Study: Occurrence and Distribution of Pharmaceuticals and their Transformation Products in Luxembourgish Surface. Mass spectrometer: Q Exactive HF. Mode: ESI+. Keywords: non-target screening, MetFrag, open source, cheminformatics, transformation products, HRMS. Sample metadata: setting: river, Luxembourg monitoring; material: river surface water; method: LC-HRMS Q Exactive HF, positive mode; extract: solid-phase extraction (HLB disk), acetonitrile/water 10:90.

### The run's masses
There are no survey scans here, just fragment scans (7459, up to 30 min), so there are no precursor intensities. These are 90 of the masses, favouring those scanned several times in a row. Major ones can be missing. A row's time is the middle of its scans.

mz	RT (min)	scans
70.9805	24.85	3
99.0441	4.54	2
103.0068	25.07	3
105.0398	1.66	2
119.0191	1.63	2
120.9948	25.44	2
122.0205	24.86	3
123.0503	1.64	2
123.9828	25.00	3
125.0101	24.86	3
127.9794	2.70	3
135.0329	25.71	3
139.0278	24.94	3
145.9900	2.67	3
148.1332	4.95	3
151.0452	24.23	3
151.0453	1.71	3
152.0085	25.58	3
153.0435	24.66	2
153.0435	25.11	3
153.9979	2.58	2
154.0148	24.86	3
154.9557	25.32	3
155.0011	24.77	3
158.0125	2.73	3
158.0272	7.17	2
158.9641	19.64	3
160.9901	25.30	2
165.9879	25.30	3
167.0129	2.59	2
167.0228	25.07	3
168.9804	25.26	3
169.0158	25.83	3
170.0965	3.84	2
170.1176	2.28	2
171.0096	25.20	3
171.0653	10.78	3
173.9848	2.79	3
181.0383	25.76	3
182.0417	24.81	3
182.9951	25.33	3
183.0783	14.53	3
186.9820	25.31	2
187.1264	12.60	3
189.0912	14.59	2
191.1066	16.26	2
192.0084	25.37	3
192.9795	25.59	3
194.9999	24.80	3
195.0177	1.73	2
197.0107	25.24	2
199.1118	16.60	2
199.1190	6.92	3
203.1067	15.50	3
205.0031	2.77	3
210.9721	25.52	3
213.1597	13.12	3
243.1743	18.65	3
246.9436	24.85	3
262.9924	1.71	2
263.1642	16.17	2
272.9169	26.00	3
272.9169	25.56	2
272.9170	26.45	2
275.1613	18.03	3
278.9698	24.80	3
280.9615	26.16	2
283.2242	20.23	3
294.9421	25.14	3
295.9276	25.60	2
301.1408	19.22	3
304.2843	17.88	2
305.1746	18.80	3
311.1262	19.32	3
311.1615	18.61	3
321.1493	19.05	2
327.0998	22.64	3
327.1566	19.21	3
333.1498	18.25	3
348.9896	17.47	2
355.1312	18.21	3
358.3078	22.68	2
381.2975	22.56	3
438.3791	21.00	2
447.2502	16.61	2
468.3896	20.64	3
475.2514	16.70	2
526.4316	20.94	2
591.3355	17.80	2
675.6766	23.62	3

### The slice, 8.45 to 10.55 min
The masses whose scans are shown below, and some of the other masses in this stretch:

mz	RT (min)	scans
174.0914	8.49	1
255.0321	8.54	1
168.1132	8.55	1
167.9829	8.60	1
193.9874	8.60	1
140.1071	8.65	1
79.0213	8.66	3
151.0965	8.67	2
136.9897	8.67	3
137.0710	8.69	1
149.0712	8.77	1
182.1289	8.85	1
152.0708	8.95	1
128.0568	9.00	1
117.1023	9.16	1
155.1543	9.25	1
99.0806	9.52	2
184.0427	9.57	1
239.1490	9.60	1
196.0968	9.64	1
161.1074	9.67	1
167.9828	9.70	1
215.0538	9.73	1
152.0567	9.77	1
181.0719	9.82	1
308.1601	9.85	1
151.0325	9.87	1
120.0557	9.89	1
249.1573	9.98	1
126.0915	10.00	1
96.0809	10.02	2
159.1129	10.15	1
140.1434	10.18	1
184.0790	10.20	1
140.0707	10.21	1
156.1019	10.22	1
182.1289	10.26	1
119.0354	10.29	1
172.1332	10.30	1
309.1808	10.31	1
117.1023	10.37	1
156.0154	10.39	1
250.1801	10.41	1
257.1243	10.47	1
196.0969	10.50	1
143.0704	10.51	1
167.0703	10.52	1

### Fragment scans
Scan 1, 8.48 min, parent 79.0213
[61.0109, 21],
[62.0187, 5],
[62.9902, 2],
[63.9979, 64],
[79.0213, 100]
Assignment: [M+H]+ of C2H6OS: Dimethyl sulfoxide, C[S+](C)[O-]. Confidence 0.90.
Peak formulas, by exact mass: m/z 79.0213 precursor | m/z 61.0109 C2H5S+ (loss of H2O)
Possible structures for C2H6OS [M+H]+ (probability): Dimethyl sulfoxide, C[S+](C)[O-], p=0.90 | none of these, p=0.10

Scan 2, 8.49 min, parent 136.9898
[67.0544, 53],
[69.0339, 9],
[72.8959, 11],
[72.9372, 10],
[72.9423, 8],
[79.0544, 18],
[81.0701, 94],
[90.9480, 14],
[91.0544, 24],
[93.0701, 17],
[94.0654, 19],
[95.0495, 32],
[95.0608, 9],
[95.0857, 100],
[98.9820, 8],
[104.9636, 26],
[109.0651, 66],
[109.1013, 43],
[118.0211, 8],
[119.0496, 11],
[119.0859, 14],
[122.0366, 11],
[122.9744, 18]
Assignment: Likely iron adduct ion: FeC2H9O3+. This scan alone may not settle the call. Confidence 0.95.

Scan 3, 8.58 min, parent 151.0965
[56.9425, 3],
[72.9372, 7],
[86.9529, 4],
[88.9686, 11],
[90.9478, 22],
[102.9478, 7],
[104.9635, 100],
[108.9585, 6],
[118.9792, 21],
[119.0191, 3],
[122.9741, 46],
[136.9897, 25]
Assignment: Likely formula C6H14O4 ([M+H]+, ion C6H15O4+). Much of the strong signal is not assigned to this ion.

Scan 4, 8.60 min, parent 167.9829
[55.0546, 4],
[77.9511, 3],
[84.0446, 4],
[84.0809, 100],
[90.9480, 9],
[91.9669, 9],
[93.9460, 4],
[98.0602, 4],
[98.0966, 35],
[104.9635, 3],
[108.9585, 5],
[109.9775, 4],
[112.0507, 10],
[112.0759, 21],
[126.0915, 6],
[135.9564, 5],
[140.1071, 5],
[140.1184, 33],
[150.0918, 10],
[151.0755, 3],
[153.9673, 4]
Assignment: Likely inorganic or metal-containing ion. This scan alone may not settle the call. Confidence 0.78.

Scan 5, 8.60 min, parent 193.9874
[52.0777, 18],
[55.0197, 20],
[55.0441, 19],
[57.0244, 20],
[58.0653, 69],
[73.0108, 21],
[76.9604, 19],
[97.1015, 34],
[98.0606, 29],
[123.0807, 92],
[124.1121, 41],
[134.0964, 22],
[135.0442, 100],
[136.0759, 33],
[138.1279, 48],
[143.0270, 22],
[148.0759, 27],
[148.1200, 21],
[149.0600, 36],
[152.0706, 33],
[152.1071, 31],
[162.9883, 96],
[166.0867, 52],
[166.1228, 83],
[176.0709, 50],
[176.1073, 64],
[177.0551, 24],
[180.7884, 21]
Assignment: Unassigned.

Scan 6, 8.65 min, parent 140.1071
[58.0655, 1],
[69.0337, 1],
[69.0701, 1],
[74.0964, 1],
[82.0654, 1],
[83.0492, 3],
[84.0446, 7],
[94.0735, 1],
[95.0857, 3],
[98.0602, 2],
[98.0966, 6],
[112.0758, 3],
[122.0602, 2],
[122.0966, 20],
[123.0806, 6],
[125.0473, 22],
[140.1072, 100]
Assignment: Likely formula C8H13NO ([M+H]+, ion C8H14NO+). Confidence 0.95.
Peak formulas, by exact mass: m/z 140.1072 precursor | m/z 123.0806 C8H11O+ (loss of NH3) | m/z 122.0966 C8H12N+ (loss of H2O) | m/z 112.0758 C6H10NO+ (loss of C2H4) | m/z 98.0966 C6H12N+ (loss of C2H2O) | m/z 98.0602 C5H8NO+ (loss of C3H6) | m/z 95.0857 C7H11+ (loss of CH3NO) | m/z 84.0446 C4H6NO+ (loss of C4H8) | m/z 83.0492 C5H7O+ (loss of C3H7N) | m/z 69.0337 C4H5O+ (loss of C4H9N) | m/z 58.0655 C3H8N+ (loss of C5H6O)
Possible structures for C8H13NO [M+H]+ (probability): 5-imino-3,3-dimethylcyclohexan-1-one, CC1(C)CC(=N)CC(=O)C1, p=0.21 | CC1=CC(=O)CC(C)(C)N1 (in silico), p=0.03 | none of these, p=0.76

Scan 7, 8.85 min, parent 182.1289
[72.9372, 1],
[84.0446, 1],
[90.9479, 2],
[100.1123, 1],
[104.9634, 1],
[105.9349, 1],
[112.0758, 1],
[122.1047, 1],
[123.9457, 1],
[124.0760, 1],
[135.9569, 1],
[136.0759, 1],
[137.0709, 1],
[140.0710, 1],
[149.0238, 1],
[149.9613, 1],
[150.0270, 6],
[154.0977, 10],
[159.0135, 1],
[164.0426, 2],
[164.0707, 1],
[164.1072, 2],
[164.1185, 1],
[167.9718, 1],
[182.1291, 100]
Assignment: [M+H]+ of C9H15N3O; a weak lead is 2-(diethylamino)-4-methyl-1H-pyrimidin-6-one, CCN(CC)c1nc(C)cc(=O)[nH]1 or something close to it.

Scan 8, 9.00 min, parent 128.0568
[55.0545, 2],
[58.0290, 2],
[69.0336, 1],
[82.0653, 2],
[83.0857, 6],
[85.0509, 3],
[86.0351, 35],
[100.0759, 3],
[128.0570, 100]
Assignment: Likely Ammeline, Nc1nc(N)nc(O)n1 (C3H5N5O, [M+H]+). Confidence 0.73. Likely class: Triazines.
Possible structures for C3H5N5O [M+H]+ (probability): Ammeline, Nc1nc(N)nc(O)n1, p=0.73 | none of these, p=0.27

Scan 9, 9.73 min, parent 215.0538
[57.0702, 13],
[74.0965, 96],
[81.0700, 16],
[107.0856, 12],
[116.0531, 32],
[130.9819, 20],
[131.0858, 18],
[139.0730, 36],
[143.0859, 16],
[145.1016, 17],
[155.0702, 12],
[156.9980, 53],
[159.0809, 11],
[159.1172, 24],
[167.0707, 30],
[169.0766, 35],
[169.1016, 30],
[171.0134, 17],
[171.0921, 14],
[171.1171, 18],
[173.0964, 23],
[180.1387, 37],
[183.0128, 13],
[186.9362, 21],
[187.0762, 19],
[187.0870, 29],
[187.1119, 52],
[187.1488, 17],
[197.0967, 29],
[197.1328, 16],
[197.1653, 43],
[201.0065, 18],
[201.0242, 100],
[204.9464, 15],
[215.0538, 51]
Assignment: Low-mass fragments fit 143.0859 C11H11+, 81.0700 C6H9+, 57.0702 C4H9+.

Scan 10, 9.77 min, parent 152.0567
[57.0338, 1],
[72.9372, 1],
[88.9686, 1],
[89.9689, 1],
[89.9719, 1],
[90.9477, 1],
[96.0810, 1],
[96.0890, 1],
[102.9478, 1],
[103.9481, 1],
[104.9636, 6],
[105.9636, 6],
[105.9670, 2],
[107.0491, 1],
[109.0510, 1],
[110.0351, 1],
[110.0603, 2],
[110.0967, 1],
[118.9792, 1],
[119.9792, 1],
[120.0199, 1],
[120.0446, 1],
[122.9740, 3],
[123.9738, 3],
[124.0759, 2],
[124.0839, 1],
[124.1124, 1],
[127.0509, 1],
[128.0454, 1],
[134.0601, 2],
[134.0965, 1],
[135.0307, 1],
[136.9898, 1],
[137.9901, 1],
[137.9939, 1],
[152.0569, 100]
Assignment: Ion formula probably C5H6N5O+.

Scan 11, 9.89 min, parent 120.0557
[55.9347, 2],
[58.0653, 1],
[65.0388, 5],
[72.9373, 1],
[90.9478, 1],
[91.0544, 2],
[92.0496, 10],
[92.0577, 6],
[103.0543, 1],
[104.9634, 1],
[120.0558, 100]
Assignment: Ion formula C6H6N3+; adduct and structure open.

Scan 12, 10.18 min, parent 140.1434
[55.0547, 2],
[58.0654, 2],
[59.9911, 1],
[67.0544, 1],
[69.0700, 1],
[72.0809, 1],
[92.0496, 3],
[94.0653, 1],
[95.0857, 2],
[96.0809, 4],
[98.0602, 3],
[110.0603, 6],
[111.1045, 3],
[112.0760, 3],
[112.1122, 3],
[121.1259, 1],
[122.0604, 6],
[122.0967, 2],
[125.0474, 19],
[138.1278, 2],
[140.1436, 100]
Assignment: Ion formula C9H18N+; adduct and structure open.

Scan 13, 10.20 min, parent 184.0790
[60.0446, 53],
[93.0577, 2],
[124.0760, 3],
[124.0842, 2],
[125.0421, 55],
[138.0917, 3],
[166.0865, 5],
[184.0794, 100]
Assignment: Likely formula C9H13NOS ([M+H]+, ion C9H14NOS+). Confidence 0.81.
Peak formulas, by exact mass: m/z 184.0794 precursor | m/z 138.0917 C8H12NO+ (loss of CH2S) | m/z 125.0421 C7H9S+ (loss of C2H5NO) | m/z 124.0760 C7H10NO+ (loss of C2H4S) | m/z 60.0446 C2H6NO+ (loss of C7H8S)
Possible structures for C9H13NOS [M+H]+ (probability): N-(2-thiophen-2-ylpropan-2-yl)acetamide, CC(=O)NC(C)(C)c1cccs1, p=0.10 | none of these, p=0.90

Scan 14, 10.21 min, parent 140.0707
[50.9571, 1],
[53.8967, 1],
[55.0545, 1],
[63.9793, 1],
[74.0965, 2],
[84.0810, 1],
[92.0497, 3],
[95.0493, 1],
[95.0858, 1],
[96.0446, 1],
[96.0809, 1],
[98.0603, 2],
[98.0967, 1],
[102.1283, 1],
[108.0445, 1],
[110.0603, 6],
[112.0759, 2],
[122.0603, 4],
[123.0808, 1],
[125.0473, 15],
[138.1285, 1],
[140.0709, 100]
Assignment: Likely formula C7H9NO2 ([M+H]+, ion C7H10NO2+). Confidence 0.92.
Peak formulas, by exact mass: m/z 140.0709 precursor | m/z 125.0473 C6H7NO2+• | m/z 122.0603 C7H8NO+ (loss of H2O) | m/z 112.0759 C6H10NO+ (loss of CO) | m/z 110.0603 C6H8NO+ (loss of CH2O) | m/z 108.0445 C6H6NO+ (loss of CH4O) | m/z 98.0603 C5H8NO+ (loss of C2H2O) | m/z 96.0809 C6H10N+ (loss of CO2) | m/z 96.0446 C5H6NO+ (loss of C2H4O) | m/z 95.0493 C6H7O+ (loss of CH3NO) | m/z 92.0497 C6H6N+ (loss of CH4O2) | m/z 55.0545 C4H7+ (loss of C3H3NO2)

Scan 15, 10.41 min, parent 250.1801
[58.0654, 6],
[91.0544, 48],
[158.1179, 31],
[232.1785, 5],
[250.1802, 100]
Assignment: Likely formula C15H24NO2 ([M]+, ion C15H24NO2+). Confidence 0.90.
Peak formulas, by exact mass: m/z 250.1802 precursor | m/z 158.1179 C8H16NO2+ (loss of C7H8) | m/z 91.0544 C7H7+ (loss of C8H17NO2) | m/z 58.0654 C3H8N+ (loss of C12H16O2)
Possible structures (probability): C[N+](C)(CCCCCC(=O)O)Cc1ccccc1 as [M]+ (in silico), p=0.21 | 8-(benzylamino)octanoic acid, O=C(O)CCCCCCCNCc1ccccc1 as [M+H]+, p=0.03 | none of these, p=0.76

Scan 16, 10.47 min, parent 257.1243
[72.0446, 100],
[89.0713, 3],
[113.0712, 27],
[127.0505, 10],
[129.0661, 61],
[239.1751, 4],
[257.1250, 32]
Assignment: Ion formula C10H17N4O4+; adduct and structure open. Confidence 0.99.
Peak formulas, by exact mass: m/z 257.1250 precursor | m/z 129.0661 C5H9N2O2+ (loss of C5H8N2O2) | m/z 127.0505 C5H7N2O2+ (loss of C5H10N2O2) | m/z 113.0712 C5H9N2O+ (loss of C5H8N2O3) | m/z 72.0446 C3H6NO+ (loss of C7H11N3O3)

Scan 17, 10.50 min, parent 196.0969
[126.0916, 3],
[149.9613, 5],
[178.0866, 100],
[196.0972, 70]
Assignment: Ion formula C10H14NO3+; adduct and structure open. Confidence 1.00.
Peak formulas, by exact mass: m/z 196.0972 precursor | m/z 178.0866 C10H12NO2+ (loss of H2O)

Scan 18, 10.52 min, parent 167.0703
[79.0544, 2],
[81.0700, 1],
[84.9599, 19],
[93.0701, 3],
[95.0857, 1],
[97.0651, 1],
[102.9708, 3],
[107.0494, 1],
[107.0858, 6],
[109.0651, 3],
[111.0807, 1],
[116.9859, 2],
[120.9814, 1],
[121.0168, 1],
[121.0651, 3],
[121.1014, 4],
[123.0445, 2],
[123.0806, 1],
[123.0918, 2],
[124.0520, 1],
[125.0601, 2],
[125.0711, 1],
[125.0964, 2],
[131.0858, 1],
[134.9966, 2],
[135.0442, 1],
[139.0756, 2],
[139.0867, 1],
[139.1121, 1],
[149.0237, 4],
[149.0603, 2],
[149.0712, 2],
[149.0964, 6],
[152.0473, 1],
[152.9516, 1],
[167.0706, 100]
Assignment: Ion formula probably C9H11O3+. This spectrum alone may not be enough to confirm it.

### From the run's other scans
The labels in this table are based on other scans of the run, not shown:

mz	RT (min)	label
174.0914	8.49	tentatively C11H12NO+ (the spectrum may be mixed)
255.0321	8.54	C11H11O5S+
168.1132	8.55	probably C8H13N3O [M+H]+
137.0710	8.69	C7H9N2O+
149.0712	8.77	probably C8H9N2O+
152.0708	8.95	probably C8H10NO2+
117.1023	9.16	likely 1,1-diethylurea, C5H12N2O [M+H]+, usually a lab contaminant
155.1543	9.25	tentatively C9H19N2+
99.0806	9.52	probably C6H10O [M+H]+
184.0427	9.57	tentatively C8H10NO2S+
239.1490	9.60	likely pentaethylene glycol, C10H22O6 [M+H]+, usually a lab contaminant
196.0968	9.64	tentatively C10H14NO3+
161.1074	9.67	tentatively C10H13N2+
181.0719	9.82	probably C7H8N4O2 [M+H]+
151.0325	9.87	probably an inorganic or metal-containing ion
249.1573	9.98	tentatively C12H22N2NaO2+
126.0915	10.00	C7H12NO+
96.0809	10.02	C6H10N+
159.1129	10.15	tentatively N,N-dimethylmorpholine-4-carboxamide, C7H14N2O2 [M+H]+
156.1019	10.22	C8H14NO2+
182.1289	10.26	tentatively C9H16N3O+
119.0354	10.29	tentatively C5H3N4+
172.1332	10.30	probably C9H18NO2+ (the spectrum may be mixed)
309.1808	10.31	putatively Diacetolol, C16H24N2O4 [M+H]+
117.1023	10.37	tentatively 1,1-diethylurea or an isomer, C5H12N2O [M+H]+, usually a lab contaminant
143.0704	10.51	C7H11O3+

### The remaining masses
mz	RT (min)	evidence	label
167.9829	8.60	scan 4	probably an inorganic or metal-containing ion
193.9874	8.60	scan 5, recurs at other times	unassigned (perhaps background, or a peak's tail)
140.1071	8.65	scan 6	probably C8H13NO [M+H]+
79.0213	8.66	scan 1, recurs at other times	Dimethyl sulfoxide, C2H6OS [M+H]+, usually a lab contaminant (perhaps background, or a peak's tail)
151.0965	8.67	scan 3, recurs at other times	probably C6H14O4 [M+H]+ (the spectrum may be mixed) (perhaps background, or a peak's tail)
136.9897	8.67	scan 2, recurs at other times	probably an iron adduct ion (perhaps background, or a peak's tail)
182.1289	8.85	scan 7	tentatively 2-(diethylamino)-4-methyl-1H-pyrimidin-6-one or an isomer, C9H15N3O [M+H]+
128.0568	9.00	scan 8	likely Ammeline, C3H5N5O [M+H]+
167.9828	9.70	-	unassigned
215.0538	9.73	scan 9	unassigned
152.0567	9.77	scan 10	tentatively C5H6N5O+
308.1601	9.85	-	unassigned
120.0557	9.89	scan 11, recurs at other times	probably C6H6N3+ (perhaps background, or a peak's tail)
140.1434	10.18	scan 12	probably C9H18N+
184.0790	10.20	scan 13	probably C9H13NOS [M+H]+
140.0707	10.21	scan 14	probably C7H9NO2 [M+H]+
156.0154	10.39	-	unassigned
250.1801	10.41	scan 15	probably C15H24NO2 [M]+
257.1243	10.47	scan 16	C10H17N4O4+
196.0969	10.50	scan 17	C10H14NO3+
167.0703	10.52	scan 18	tentatively C9H11O3+